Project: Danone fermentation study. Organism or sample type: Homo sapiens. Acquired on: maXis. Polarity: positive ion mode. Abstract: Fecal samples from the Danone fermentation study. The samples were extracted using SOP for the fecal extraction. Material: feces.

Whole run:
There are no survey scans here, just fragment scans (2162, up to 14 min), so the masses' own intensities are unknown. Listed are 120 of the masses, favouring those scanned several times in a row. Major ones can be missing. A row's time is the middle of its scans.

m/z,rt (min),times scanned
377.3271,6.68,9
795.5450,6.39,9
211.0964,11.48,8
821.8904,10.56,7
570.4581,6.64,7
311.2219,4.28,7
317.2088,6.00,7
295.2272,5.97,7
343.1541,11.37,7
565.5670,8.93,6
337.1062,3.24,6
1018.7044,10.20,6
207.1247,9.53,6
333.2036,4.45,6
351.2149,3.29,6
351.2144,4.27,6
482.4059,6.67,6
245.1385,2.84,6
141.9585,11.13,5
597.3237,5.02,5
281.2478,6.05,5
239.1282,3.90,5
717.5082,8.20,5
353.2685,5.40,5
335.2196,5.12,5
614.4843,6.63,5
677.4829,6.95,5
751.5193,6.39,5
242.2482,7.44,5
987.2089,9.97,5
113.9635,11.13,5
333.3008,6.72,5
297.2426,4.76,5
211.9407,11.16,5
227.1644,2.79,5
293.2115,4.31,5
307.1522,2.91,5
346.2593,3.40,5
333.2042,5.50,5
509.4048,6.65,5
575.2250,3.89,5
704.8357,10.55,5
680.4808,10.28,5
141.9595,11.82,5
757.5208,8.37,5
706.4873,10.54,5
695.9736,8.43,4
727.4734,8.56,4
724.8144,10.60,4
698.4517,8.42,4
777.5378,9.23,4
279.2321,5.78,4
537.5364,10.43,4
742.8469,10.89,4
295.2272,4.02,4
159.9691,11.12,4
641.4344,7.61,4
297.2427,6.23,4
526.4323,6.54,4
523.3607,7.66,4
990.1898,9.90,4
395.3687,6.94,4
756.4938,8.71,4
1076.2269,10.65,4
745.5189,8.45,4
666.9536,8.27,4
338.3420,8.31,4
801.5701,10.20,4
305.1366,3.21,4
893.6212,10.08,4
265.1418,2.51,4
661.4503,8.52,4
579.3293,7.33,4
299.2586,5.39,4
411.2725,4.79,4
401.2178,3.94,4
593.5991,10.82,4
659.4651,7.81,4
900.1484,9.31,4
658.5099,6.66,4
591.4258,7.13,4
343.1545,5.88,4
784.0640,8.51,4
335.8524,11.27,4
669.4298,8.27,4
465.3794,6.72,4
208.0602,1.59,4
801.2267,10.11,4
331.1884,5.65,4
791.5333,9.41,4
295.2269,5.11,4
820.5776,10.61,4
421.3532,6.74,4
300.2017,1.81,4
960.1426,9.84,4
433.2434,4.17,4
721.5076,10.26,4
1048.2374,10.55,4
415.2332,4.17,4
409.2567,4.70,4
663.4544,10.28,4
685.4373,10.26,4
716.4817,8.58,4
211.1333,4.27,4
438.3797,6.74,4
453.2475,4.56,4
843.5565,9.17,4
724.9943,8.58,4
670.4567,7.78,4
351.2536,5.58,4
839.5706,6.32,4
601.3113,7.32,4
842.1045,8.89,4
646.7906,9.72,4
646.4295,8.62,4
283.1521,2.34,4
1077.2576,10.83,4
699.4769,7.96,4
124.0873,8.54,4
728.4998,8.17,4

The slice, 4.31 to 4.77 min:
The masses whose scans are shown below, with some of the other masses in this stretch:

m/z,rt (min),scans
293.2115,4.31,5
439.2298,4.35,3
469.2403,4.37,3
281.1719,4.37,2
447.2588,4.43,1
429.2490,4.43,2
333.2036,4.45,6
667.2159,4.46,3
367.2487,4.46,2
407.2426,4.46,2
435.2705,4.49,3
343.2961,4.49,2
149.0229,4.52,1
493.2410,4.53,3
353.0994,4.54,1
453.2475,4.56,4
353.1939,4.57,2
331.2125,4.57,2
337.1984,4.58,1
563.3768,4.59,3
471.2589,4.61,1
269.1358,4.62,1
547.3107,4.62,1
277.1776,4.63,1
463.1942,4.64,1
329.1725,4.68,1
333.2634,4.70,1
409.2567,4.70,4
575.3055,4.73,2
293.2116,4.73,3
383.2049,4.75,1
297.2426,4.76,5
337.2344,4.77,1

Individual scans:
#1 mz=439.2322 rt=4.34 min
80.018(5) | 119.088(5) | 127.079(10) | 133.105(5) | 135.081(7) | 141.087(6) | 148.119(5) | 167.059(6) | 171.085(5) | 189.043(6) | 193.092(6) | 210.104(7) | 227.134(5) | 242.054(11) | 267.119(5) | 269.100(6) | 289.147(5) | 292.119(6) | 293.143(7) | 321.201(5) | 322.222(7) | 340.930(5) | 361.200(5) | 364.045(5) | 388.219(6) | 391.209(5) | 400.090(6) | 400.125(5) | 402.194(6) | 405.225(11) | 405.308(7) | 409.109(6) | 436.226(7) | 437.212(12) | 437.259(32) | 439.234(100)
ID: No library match. No confident formula. Fragments with one fitting formula: 135.081 C9H11O+.

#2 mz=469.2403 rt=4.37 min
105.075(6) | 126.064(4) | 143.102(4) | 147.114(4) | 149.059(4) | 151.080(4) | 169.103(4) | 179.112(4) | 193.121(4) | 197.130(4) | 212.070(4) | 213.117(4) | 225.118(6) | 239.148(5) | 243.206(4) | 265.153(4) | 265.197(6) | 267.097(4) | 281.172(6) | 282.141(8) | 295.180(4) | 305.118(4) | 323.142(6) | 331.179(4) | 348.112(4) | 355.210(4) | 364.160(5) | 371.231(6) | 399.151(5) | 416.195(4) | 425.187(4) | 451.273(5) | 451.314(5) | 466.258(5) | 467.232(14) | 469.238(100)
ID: Tentative composition C22H38NaO9+. This ion alone may not settle the call.

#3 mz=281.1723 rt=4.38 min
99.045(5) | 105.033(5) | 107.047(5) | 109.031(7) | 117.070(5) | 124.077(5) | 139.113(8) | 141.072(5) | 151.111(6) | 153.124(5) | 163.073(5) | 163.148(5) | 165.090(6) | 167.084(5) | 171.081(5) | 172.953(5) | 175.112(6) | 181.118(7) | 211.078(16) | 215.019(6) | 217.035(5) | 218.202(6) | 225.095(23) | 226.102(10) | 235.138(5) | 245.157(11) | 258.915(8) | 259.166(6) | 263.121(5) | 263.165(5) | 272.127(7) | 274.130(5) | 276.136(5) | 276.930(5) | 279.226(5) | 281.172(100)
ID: Tentative composition C14H26NaO4+. This scan alone may not settle the call.

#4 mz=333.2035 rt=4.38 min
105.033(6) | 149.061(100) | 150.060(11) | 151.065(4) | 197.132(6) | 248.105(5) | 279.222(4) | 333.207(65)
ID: C20H29O4+; most likely C20H28O4 as [M+H]+. No structure assigned. This scan alone may not settle the call.
Peak assignments: 105.033: C7H5O+ | 149.061: C9H9O2+ | 197.132: C15H17+ | 333.207: C20H29O4+ (precursor)

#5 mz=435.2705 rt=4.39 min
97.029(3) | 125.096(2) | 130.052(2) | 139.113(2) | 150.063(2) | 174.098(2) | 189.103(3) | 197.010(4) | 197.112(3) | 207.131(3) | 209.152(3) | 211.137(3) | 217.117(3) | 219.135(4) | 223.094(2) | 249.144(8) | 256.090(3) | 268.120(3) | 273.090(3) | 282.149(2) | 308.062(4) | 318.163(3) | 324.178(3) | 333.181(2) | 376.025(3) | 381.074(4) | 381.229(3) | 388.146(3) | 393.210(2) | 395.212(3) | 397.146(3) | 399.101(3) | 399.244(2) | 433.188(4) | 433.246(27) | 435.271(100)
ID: Tentative composition C25H39O6+. This scan alone may not settle the call.

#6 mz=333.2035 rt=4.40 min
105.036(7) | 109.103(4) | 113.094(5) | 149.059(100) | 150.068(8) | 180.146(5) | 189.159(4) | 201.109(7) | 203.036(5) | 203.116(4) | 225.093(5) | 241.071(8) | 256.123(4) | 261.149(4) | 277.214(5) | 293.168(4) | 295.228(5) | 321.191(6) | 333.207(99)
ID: C20H29O4+; most likely C20H28O4 as [M+H]+. No structure assigned. This scan alone may not settle the call.
Peak assignments: 149.059: C9H9O2+ | 261.149: C16H21O3+ | 277.214: C18H29O2+ | 333.207: C20H29O4+ (precursor)

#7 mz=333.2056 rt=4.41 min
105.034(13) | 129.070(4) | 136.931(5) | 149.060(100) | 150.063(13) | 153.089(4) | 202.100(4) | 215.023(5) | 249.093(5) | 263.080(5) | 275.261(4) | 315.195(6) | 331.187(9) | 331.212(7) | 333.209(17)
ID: C20H29O4+; most likely C20H28O4 as [M+H]+. No structure assigned.
Peak assignments: 105.034: C7H5O+ | 129.070: C10H9+ | 149.060: C9H9O2+ | 315.195: C20H27O3+ | 333.209: C20H29O4+ (precursor)

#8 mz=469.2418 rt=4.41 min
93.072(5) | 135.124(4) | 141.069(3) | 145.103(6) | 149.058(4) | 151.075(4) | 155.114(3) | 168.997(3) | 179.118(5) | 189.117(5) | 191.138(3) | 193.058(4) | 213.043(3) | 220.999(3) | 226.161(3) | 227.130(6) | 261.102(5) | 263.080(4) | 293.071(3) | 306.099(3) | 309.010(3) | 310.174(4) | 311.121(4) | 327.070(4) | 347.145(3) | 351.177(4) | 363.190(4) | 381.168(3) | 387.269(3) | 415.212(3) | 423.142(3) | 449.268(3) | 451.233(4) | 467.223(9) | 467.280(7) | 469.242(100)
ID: Ion formula C22H38NaO9+; adduct and structure open. This ion alone may not settle the call.

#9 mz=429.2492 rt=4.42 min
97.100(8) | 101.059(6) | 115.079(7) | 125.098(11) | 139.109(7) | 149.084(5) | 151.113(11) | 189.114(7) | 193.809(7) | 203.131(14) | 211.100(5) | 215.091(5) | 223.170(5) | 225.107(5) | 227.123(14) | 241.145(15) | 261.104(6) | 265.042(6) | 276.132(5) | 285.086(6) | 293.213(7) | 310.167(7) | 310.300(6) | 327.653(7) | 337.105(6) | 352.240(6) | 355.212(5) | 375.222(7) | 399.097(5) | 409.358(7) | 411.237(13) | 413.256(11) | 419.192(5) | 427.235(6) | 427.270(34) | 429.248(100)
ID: Tentative composition C22H37O8+. The call may need more than this one scan.

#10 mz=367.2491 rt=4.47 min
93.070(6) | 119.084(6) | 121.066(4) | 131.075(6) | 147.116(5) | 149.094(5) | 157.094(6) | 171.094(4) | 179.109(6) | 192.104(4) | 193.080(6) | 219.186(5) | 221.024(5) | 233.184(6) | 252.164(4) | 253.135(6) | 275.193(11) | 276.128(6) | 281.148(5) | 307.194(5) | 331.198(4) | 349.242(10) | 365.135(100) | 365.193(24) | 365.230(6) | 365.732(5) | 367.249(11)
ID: Tentative composition C21H35O5+. This scan alone may not settle the call. Some main peaks are unassigned, so the spectrum may be mixed.

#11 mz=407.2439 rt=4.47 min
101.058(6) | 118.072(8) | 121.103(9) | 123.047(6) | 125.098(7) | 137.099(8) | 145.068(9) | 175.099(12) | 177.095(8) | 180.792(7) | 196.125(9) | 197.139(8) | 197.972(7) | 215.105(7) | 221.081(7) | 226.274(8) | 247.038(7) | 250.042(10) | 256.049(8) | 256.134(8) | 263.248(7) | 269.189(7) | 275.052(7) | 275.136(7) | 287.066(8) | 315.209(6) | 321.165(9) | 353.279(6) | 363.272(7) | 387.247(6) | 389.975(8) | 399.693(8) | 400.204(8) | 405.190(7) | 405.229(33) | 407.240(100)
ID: Tentative composition C21H36NaO6+. This scan alone may not settle the call.

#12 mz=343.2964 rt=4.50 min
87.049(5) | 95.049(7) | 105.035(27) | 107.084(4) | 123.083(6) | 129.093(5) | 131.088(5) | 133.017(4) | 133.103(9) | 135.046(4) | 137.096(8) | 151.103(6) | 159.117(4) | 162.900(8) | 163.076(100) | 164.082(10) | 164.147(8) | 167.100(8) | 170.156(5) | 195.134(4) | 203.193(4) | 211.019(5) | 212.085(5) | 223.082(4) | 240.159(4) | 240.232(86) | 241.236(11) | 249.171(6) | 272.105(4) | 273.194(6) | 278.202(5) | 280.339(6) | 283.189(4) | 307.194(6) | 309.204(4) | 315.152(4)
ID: Tentative composition C19H39N2O3+.
Peak assignments: 95.049: C6H7O+ | 137.096: C9H13O+ | 159.117: C12H15+ | 163.076: C10H11O2+ | 240.232: C15H30NO+

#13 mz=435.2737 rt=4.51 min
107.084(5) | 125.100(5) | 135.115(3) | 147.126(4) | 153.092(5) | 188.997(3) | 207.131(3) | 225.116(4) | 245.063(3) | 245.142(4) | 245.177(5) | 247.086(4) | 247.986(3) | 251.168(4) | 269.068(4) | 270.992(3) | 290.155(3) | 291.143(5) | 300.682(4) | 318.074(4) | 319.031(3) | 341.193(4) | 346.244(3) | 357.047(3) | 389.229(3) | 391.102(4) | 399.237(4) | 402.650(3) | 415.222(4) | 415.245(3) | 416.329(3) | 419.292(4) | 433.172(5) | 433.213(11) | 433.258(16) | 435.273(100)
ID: Tentative composition C25H39O6+. This scan alone may not settle the call.

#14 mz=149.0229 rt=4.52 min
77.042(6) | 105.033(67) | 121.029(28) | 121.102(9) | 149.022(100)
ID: Ion formula C8H5O3+; adduct and structure open.
Peak assignments: 105.033: C7H5O+ | 121.029: C7H5O2+ | 149.022: C8H5O3+ (precursor)

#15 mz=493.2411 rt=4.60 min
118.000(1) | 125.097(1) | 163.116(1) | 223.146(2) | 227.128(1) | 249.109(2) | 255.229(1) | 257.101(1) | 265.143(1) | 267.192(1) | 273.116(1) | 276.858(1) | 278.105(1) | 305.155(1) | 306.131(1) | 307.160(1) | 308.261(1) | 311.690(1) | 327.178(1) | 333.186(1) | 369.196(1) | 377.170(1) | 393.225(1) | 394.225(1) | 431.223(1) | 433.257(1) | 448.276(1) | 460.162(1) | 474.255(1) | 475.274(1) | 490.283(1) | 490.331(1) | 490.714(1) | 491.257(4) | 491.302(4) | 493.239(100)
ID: Tentative composition C24H38NaO9+. This ion alone may not settle the call.

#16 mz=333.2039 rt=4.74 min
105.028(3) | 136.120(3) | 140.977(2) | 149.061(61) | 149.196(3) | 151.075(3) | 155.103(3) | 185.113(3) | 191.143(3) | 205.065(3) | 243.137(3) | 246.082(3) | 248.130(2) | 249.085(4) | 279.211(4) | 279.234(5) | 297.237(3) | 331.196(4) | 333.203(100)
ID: Tentative composition C20H29O4+. This scan alone may not settle the call.

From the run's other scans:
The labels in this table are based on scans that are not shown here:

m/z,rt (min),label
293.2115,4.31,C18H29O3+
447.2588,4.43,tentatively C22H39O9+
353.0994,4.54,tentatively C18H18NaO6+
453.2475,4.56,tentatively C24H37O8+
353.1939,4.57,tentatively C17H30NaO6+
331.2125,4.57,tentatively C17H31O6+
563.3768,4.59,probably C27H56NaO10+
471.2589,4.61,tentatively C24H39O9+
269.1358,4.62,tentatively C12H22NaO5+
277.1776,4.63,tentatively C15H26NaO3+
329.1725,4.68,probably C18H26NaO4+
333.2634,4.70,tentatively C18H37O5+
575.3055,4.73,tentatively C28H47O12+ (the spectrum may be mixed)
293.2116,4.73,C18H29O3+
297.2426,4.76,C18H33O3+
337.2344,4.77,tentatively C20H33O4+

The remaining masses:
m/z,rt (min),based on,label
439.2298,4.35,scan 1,unlabelled
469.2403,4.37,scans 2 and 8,tentatively C22H38NaO9+
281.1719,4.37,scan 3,tentatively C14H26NaO4+
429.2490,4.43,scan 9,tentatively C22H37O8+
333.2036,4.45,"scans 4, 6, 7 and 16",probably C20H28O4 [M+H]+
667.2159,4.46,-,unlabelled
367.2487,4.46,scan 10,tentatively C21H35O5+ (the spectrum may be mixed)
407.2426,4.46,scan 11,tentatively C21H36NaO6+
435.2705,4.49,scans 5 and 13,tentatively C25H39O6+
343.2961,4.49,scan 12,tentatively C19H39N2O3+
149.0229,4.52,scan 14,C8H5O3+
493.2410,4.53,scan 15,tentatively C24H38NaO9+
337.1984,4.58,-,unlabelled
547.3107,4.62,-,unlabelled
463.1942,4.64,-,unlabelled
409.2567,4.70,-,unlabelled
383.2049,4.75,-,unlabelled